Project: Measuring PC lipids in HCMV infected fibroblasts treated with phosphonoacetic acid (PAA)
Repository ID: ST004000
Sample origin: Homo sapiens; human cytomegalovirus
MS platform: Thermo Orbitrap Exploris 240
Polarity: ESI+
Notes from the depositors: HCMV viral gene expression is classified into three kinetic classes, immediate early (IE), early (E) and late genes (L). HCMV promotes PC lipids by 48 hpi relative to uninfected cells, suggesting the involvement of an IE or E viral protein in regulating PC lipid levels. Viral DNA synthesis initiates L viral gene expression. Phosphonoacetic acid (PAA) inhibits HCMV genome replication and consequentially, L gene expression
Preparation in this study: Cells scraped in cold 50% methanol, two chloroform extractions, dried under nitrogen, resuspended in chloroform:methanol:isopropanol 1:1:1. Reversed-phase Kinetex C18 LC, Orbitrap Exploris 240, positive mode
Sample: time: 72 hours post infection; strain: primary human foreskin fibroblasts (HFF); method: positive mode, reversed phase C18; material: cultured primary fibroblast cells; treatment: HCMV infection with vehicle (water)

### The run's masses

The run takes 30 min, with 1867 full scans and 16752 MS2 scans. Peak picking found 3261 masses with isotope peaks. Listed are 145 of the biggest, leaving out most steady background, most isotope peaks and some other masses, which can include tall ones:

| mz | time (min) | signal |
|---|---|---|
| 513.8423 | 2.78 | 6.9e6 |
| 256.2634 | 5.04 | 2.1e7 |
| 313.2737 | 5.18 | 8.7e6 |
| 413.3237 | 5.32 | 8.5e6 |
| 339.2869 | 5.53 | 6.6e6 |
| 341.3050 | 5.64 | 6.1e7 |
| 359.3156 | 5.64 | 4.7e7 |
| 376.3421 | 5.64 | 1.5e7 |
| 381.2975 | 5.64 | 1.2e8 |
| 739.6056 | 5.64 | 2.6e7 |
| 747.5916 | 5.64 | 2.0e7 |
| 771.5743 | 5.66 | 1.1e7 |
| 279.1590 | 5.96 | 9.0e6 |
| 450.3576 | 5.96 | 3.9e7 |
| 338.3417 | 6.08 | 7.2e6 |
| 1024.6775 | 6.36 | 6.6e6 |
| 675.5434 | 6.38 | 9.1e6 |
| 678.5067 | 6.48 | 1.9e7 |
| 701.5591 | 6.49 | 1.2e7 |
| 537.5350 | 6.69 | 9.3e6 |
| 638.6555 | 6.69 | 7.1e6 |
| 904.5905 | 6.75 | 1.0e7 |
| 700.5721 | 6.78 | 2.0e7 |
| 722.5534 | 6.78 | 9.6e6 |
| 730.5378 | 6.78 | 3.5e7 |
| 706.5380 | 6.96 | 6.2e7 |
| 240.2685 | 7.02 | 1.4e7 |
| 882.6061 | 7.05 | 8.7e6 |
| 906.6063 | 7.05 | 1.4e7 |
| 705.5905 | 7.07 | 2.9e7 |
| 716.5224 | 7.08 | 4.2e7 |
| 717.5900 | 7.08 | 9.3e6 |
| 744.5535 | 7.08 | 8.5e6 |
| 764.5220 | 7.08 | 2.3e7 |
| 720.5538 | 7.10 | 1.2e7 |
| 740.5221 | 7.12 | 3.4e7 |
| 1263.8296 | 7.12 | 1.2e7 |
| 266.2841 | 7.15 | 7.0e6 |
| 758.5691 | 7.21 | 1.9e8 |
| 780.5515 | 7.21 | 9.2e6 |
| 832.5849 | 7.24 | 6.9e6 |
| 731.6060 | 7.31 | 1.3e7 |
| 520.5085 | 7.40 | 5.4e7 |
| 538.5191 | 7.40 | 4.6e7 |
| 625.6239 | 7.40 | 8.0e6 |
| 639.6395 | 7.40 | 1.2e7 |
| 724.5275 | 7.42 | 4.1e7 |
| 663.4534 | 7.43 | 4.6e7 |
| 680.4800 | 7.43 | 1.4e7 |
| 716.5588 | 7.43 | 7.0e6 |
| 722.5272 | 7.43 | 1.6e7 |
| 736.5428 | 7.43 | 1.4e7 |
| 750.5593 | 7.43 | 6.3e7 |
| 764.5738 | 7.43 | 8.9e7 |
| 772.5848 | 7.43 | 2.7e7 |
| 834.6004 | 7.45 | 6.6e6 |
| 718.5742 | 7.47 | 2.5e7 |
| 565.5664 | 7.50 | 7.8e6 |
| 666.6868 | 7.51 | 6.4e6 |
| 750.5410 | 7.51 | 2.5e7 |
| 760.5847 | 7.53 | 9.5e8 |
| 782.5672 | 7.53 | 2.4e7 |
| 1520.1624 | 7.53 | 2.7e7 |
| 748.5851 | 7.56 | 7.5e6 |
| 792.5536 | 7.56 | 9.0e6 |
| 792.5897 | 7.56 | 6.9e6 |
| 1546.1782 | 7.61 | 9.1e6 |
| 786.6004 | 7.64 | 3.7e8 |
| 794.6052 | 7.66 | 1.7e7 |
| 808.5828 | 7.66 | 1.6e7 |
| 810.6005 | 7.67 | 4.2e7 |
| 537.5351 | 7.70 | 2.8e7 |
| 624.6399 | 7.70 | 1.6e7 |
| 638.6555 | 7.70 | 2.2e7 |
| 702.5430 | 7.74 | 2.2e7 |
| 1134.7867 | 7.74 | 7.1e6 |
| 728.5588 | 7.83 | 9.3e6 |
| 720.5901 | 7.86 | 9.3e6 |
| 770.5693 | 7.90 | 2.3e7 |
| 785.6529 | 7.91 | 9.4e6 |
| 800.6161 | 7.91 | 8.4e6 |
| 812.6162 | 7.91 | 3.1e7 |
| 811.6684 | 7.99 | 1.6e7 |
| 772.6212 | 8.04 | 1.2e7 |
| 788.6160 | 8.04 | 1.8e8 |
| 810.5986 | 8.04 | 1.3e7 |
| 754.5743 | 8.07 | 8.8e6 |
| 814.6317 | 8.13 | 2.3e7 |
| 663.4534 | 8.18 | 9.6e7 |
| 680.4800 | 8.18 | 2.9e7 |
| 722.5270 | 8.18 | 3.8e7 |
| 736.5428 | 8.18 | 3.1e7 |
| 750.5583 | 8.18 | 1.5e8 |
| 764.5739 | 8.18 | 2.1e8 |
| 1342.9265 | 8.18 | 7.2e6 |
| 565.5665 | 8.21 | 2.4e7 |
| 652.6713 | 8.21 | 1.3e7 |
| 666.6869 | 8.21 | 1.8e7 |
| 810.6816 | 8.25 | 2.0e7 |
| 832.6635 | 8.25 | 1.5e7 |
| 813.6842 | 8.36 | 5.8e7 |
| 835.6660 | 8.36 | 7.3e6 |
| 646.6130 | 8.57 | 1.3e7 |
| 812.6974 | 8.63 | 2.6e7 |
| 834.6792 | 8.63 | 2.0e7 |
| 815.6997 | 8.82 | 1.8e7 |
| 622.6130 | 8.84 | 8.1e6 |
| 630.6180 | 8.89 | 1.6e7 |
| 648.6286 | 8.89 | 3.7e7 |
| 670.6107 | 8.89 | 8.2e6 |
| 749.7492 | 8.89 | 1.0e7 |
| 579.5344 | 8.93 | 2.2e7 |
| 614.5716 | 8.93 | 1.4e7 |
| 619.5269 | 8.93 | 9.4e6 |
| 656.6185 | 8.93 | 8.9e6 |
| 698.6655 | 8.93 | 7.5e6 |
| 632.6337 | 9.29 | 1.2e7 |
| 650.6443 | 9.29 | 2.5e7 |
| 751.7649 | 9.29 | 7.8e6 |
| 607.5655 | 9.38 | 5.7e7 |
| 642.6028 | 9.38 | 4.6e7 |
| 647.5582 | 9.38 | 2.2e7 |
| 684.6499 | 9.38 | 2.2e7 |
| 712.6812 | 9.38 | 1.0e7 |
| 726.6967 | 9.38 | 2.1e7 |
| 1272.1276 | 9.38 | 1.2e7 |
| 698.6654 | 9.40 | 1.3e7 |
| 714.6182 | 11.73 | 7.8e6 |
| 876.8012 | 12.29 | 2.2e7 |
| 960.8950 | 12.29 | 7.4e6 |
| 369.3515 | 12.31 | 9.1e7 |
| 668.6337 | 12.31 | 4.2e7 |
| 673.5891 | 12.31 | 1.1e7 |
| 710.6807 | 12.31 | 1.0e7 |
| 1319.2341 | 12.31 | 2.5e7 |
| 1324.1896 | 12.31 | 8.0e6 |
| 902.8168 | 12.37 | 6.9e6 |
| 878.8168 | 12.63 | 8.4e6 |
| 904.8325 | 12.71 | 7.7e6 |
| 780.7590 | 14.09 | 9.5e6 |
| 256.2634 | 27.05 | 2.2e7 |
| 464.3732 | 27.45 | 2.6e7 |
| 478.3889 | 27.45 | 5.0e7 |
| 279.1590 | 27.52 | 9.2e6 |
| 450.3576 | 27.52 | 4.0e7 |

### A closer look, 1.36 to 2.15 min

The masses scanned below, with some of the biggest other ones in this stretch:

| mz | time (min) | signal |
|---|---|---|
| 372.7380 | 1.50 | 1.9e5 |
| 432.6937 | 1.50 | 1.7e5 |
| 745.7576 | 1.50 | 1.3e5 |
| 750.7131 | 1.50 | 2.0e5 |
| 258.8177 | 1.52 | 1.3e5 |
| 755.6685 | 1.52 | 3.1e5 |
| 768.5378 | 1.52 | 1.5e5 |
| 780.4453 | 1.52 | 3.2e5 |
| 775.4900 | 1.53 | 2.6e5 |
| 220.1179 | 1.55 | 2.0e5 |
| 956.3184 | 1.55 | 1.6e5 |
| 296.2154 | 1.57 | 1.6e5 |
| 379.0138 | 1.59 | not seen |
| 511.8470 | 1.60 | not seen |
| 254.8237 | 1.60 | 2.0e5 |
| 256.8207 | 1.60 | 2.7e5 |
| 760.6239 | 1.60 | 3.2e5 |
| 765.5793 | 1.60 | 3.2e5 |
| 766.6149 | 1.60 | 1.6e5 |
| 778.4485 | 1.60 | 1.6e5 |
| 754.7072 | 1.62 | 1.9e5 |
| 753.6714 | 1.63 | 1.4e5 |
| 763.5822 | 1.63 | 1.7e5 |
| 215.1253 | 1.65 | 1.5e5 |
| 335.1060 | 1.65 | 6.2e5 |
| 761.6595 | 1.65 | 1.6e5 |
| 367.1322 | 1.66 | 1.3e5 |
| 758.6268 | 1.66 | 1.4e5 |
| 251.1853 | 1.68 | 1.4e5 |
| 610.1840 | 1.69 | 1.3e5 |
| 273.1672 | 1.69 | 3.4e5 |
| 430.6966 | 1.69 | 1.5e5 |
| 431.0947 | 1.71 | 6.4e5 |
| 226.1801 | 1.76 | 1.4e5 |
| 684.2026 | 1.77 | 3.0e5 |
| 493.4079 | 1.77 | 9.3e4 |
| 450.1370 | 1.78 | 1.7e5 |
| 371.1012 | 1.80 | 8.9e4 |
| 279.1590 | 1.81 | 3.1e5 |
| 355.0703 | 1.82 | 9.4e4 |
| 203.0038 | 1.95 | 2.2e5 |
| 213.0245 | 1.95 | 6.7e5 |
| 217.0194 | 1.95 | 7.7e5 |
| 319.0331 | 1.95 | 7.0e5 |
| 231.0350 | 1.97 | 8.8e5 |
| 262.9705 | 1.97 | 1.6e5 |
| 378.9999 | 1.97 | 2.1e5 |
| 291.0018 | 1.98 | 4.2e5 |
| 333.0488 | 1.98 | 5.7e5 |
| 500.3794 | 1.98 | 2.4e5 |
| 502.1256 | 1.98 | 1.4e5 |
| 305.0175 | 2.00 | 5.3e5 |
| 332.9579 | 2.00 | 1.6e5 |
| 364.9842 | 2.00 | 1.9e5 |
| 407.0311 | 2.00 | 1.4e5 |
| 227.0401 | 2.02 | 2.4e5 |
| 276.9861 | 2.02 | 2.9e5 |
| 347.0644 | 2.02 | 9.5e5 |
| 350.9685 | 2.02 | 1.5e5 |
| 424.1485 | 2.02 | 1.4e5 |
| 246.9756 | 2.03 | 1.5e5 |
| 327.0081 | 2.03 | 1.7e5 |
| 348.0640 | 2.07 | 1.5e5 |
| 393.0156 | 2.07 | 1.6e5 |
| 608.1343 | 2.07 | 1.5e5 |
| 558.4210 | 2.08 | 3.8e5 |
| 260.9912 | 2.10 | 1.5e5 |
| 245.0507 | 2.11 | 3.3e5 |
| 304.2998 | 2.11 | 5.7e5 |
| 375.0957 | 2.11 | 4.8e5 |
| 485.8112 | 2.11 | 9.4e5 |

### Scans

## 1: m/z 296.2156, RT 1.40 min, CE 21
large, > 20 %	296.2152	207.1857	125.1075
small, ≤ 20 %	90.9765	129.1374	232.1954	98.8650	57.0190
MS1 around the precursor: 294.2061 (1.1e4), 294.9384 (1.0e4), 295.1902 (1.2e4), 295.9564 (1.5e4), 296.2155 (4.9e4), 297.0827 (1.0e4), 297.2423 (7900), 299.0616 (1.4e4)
Formula candidates: C16H30N3S+, score 0.34.

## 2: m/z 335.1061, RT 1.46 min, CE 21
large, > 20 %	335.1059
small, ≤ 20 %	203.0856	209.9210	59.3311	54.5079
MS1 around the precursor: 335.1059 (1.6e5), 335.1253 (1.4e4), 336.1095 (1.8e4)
[M+H]+ of C16H18N2O4S; a weak lead is Penicillin G, CC1(C)SC2C(NC(=O)Cc3ccccc3)C(=O)N2C1C(=O)O or something close to it. This scan alone may not settle the call. Confidence 0.57.
Peak assignments: 335.1059 C16H19N2O4S+ (precursor); 203.0856 C8H15N2O2S+ loss of C8H4O2

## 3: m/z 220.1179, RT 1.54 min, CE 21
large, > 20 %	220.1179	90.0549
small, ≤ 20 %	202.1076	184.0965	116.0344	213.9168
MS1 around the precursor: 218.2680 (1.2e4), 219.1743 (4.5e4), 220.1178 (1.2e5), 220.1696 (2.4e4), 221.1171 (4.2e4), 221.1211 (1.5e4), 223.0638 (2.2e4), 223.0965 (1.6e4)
Likely pantothenic acid, CC(C)(CO)C(O)C(=O)NCCC(=O)O (C9H17NO5, [M+H]+). Confidence 0.90.
Peak assignments: 220.1179 C9H18NO5+ (precursor); 202.1076 C9H16NO4+ loss of H2O; 184.0965 C9H14NO3+ loss of 2 H2O; 116.0344 C4H6NO3+ loss of C5H12O2; 90.0549 C3H8NO2+ loss of C6H10O3
Chance of each structure for C9H17NO5 [M+H]+: 0.90 pantothenic acid, CC(C)(CO)C(O)C(=O)NCCC(=O)O; 0.10 none of these

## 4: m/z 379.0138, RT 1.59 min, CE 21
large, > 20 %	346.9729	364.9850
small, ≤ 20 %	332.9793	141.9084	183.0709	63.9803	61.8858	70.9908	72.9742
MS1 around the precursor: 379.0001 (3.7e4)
Reads as inorganic or metal-containing ion. Confidence 0.65.

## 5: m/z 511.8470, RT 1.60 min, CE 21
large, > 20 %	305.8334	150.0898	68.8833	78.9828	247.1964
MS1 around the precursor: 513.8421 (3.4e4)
Reads as inorganic or metal-containing ion. Confidence 0.65.

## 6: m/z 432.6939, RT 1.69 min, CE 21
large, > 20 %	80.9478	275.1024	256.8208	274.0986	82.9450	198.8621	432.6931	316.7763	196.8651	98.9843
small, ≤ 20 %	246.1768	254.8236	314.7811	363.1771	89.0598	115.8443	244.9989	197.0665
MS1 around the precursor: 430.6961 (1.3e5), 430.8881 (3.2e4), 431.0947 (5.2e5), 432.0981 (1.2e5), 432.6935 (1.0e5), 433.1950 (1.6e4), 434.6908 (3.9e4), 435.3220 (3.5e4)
Reads as inorganic or metal-containing ion. Confidence 0.80. The spectrum may be mixed.

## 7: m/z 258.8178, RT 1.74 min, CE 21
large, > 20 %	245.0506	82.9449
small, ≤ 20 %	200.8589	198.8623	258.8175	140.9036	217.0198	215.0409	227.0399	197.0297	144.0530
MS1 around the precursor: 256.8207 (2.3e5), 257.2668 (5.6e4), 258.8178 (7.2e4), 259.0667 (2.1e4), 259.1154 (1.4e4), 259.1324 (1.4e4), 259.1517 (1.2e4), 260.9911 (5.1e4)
Reads as inorganic or metal-containing ion. This scan alone may not settle the call. Confidence 0.78.

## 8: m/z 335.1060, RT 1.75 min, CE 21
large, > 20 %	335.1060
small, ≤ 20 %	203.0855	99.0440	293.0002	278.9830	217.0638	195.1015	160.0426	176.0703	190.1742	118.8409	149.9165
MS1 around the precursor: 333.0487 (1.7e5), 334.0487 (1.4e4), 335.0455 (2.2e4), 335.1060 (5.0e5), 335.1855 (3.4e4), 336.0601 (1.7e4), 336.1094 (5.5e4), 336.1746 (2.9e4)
[M+H]+ of C16H18N2O4S; a weak lead is Penicillin G, CC1(C)SC2C(NC(=O)Cc3ccccc3)C(=O)N2C1C(=O)O or something close to it. Confidence 0.70.
Peak assignments: 335.1060 C16H19N2O4S+ (precursor); 217.0638 C8H13N2O3S+ loss of C8H6O; 203.0855 C8H15N2O2S+ loss of C8H4O2; 195.1015 C11H15O3+ loss of C5H4N2OS; 176.0703 C10H10NO2+ loss of C6H9NO2S; 160.0426 C6H10NO2S+ loss of C10H9NO2; 99.0440 C5H7O2+

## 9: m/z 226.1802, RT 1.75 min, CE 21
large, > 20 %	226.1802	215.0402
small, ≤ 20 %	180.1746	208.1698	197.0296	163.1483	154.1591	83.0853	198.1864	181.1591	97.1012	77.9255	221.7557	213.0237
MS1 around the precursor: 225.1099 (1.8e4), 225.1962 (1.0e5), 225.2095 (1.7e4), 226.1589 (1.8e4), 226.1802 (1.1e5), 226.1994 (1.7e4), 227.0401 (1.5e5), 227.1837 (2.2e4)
Tentative composition C13H24NO2+. This spectrum alone may not be enough to confirm it.

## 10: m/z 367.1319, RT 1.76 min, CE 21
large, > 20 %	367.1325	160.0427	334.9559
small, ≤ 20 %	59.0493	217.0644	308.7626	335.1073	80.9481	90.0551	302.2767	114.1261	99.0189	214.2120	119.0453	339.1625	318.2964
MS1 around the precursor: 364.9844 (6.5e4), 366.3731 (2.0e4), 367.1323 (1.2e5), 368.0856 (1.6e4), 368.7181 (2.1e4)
Ion C17H23N2O5S+, likely [M+H]+ of C17H22N2O5S; structure open. Confidence 0.83.
Peak assignments: 367.1325 C17H23N2O5S+ (precursor); 160.0427 C6H10NO2S+; 119.0453 C3H7N2O3+; 99.0189 C3H3N2O2+; 90.0551 C3H8NO2+; 59.0493 C3H7O+

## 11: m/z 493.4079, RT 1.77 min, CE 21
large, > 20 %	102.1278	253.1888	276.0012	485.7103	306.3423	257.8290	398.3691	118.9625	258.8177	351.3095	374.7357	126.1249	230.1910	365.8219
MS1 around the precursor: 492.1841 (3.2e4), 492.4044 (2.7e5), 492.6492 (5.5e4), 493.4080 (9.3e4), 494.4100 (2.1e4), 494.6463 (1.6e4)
Tentative composition C30H54NO4+. What was isolated is the M+1 isotope of that ion.

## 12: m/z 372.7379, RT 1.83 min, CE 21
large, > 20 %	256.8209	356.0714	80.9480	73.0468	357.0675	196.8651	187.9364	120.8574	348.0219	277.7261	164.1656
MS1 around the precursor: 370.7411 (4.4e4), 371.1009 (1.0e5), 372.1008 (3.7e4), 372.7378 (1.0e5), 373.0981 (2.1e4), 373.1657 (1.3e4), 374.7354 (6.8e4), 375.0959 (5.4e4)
Reads as inorganic or metal-containing ion. Confidence 0.80.

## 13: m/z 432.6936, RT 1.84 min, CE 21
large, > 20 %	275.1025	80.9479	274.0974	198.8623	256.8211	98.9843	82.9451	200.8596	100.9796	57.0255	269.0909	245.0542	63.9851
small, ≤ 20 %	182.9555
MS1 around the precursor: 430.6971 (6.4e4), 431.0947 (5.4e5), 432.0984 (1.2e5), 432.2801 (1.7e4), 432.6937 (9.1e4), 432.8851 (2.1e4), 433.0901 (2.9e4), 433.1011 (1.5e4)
Reads as inorganic or metal-containing ion. Confidence 0.80. The spectrum may be mixed.

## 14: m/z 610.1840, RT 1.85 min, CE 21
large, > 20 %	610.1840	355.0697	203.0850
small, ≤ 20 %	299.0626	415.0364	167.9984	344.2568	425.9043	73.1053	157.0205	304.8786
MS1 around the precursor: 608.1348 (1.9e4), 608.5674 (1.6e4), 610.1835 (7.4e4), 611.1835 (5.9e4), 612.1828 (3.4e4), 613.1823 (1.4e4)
Reads as siloxane background ion. Confidence 0.95.

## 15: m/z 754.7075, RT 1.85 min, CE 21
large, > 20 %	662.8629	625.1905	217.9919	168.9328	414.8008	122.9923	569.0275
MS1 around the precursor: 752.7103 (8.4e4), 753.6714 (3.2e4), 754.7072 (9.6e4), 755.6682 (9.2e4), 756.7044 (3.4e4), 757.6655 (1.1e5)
Tentative composition C50H92NO3+. This scan alone may not settle the call. Some main peaks are unassigned, so the spectrum may be mixed.

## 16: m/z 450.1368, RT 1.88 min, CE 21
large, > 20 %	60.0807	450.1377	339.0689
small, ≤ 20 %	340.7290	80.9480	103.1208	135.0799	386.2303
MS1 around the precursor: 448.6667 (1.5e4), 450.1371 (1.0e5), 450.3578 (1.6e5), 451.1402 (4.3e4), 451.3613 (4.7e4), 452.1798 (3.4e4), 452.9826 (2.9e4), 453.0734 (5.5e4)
Formula candidates: C25H24NO5S+, score 0.19. The spectrum may be mixed.

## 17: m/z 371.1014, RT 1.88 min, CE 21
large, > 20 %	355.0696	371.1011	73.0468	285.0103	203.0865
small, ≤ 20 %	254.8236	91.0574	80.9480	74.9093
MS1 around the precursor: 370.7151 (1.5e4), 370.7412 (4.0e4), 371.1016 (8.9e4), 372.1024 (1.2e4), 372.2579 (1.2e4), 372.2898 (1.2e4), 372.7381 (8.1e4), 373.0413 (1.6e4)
Reads as siloxane background ion. Confidence 0.95.

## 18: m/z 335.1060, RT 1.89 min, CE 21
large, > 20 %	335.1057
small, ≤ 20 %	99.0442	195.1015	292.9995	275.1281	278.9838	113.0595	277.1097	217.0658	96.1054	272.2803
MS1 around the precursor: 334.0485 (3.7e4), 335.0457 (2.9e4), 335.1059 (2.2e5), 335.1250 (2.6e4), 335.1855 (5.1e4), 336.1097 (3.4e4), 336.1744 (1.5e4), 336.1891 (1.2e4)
[M+H]+ of C16H18N2O4S; a weak lead is Penicillin G, CC1(C)SC2C(NC(=O)Cc3ccccc3)C(=O)N2C1C(=O)O or something close to it. This scan alone may not settle the call. Confidence 0.67.
Peak assignments: 335.1057 C16H19N2O4S+ (precursor); 275.1281 C16H19O4+ loss of N2S; 195.1015 C11H15O3+ loss of C5H4N2OS; 113.0595 C6H9O2+; 99.0442 C5H7O2+

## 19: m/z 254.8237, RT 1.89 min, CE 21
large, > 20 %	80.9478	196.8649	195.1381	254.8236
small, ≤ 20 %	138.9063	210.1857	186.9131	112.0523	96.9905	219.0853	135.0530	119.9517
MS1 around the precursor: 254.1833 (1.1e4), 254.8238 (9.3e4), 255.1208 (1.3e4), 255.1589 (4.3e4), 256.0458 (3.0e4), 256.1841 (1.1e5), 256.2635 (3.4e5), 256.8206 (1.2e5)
Probably not a sample metabolite as such: salt cluster ion, Cl4Na5+. Confidence 0.97.

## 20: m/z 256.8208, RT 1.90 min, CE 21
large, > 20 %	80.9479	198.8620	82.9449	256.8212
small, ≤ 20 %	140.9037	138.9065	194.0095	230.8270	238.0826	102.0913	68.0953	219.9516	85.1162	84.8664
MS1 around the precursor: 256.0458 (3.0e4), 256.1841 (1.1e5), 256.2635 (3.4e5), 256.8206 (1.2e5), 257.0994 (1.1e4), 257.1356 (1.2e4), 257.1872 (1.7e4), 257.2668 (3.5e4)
Reads as inorganic or metal-containing ion. Confidence 0.80. The spectrum may be mixed.

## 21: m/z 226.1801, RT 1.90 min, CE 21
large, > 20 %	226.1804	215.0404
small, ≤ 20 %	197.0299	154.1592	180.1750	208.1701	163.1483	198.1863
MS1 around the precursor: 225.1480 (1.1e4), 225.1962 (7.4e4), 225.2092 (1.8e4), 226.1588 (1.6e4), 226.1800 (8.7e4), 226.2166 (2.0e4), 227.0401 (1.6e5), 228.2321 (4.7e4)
Tentative composition C13H24NO2+. This spectrum alone may not be enough to confirm it.

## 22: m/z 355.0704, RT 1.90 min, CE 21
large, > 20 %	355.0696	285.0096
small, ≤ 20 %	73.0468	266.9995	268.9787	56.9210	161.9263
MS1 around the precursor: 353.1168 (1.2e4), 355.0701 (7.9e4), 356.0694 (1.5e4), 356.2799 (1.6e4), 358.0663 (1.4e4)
Reads as siloxane background ion. Confidence 0.95.

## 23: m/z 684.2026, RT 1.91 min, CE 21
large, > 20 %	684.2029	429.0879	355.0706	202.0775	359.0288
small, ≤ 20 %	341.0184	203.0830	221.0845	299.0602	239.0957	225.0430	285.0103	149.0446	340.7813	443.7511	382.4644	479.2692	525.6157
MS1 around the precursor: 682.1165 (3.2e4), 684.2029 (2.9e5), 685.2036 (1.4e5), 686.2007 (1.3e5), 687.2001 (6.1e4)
Reads as siloxane background ion. Confidence 0.95.

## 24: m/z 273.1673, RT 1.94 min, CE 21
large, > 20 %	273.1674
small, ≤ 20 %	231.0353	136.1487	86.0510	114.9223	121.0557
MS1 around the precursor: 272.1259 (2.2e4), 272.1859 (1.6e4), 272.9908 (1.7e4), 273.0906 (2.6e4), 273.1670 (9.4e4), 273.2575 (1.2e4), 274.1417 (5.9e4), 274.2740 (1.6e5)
Tentative composition C12H26NaO5+. This ion alone may not settle the call.

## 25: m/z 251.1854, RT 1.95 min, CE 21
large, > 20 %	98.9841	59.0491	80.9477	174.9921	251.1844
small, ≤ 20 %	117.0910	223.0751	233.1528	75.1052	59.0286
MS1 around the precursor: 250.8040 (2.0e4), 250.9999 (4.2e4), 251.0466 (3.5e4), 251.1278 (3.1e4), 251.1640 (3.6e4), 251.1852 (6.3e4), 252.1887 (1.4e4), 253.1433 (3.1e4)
Tentative composition C12H27O5+. This scan alone may not settle the call. The spectrum may be mixed.

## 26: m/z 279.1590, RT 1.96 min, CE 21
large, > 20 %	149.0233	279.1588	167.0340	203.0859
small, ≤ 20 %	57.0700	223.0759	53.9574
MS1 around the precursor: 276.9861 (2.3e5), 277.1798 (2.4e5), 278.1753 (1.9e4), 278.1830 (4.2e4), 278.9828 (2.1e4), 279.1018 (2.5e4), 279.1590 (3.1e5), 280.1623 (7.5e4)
[M+H]+ of C16H22O4; best candidate, uncertain: MEHP, CCCCC(CC)COC(=O)c1ccccc1C(=O)O. Confidence 0.65. Likely class: Benzene and substituted derivatives.
Peak assignments: 279.1588 C16H23O4+ (precursor); 167.0340 C8H7O4+ loss of C8H16; 149.0233 C8H5O3+ loss of C8H18O; 57.0700 C4H9+
Chance of each structure for C16H22O4 [M+H]+: 0.65 MEHP, CCCCC(CC)COC(=O)c1ccccc1C(=O)O; 0.04 Octyl hydrogen phthalate, CCCCCCCCOC(=O)c1ccccc1C(=O)O; 0.31 none of these

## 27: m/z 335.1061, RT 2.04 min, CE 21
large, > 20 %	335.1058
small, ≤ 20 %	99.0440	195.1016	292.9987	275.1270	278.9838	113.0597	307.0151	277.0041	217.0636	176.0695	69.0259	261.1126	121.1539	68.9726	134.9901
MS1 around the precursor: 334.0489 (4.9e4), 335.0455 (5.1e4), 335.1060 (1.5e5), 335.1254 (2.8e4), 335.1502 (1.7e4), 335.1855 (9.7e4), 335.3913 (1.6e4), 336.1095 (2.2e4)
[M+H]+ of C16H18N2O4S; a weak lead is Penicillin G, CC1(C)SC2C(NC(=O)Cc3ccccc3)C(=O)N2C1C(=O)O or something close to it. This scan alone may not settle the call. Confidence 0.67. The spectrum may be mixed.
Peak assignments: 335.1058 C16H19N2O4S+ (precursor); 275.1270 C16H19O4+ loss of N2S; 261.1126 C15H17O4+ loss of CH2N2S; 217.0636 C8H13N2O3S+ loss of C8H6O; 195.1016 C11H15O3+ loss of C5H4N2OS; 113.0597 C6H9O2+; 99.0440 C5H7O2+

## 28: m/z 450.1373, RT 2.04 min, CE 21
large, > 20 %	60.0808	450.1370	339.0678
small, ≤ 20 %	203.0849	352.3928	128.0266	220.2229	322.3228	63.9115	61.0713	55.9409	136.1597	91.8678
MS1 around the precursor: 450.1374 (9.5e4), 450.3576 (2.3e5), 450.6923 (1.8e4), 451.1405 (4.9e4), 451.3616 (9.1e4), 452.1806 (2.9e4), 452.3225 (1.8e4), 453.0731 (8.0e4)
Formula candidates: C25H24NO5S+, score 0.10. The spectrum may be mixed.

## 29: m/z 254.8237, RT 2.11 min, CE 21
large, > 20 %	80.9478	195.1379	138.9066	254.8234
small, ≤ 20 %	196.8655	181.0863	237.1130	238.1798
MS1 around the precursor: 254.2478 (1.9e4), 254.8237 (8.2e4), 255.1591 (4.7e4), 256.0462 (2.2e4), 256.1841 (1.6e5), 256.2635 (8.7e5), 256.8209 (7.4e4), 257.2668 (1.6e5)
Probably not a sample metabolite as such: salt cluster ion, Cl4Na5+. Confidence 0.97.

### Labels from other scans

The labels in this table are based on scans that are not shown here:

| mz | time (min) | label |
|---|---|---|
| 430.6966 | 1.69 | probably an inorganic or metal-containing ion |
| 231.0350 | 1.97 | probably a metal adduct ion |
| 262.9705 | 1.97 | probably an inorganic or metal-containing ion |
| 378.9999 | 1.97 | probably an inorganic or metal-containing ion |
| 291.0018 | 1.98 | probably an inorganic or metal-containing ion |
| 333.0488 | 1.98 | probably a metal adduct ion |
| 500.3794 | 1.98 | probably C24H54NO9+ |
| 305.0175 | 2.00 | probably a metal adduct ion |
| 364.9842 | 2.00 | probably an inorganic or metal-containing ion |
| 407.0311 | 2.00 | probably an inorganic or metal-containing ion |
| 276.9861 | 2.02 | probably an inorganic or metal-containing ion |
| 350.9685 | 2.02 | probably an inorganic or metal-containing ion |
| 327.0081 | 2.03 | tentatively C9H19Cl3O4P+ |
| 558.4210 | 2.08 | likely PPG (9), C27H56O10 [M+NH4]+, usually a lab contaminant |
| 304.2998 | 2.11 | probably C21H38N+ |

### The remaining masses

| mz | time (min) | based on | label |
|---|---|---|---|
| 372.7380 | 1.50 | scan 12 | probably an inorganic or metal-containing ion |
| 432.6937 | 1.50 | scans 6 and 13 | probably an inorganic or metal-containing ion |
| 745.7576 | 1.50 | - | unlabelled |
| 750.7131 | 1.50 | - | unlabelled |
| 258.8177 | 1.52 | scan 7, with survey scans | probably an isotope peak of 256.8207 |
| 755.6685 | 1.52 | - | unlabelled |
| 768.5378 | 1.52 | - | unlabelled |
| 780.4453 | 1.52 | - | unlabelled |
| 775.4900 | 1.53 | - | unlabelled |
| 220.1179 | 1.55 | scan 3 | likely pantothenic acid, C9H17NO5 [M+H]+ |
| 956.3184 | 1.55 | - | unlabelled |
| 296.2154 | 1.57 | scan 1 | unlabelled |
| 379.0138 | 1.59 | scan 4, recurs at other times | probably an inorganic or metal-containing ion (not in the survey scan, so doubtful) (perhaps background, or a peak's tail) |
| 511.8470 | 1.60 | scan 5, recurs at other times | probably an inorganic or metal-containing ion (not in the survey scan, so doubtful) (perhaps background, or a peak's tail) |
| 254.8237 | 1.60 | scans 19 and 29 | probably a salt cluster ion |
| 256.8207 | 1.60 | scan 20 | probably an inorganic or metal-containing ion |
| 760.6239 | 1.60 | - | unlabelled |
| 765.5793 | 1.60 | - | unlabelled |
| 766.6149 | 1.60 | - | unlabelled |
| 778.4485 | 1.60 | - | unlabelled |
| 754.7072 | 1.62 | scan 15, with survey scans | probably an isotope peak of 752.7101, and not the ion that its scan alone suggests |
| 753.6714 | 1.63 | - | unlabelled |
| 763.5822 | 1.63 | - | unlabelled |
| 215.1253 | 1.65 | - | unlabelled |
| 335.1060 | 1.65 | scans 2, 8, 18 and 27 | tentatively Penicillin G or an isomer, C16H18N2O4S [M+H]+ |
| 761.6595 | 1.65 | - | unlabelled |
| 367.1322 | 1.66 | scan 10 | probably C17H22N2O5S [M+H]+ |
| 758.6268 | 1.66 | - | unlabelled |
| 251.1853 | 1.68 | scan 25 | tentatively C12H27O5+ (the spectrum may be mixed) |
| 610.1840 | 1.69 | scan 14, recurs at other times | probably a siloxane background ion (perhaps background, or a peak's tail) |
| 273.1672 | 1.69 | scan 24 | tentatively C12H26NaO5+ |
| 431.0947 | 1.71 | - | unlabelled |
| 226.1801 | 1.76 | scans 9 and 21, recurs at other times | tentatively C13H24NO2+ (perhaps background, or a peak's tail) |
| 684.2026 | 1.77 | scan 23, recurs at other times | probably a siloxane background ion (perhaps background, or a peak's tail) |
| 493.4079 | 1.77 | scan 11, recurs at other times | perhaps an isotope peak of C30H54NO4+ (perhaps background, or a peak's tail) |
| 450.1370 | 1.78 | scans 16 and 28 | unlabelled |
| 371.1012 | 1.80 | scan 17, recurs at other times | probably a siloxane background ion (perhaps background, or a peak's tail) |
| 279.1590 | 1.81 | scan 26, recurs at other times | tentatively MEHP, C16H22O4 [M+H]+, usually a lab contaminant (perhaps background, or a peak's tail) |
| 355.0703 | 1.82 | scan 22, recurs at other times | probably a siloxane background ion (perhaps background, or a peak's tail) |
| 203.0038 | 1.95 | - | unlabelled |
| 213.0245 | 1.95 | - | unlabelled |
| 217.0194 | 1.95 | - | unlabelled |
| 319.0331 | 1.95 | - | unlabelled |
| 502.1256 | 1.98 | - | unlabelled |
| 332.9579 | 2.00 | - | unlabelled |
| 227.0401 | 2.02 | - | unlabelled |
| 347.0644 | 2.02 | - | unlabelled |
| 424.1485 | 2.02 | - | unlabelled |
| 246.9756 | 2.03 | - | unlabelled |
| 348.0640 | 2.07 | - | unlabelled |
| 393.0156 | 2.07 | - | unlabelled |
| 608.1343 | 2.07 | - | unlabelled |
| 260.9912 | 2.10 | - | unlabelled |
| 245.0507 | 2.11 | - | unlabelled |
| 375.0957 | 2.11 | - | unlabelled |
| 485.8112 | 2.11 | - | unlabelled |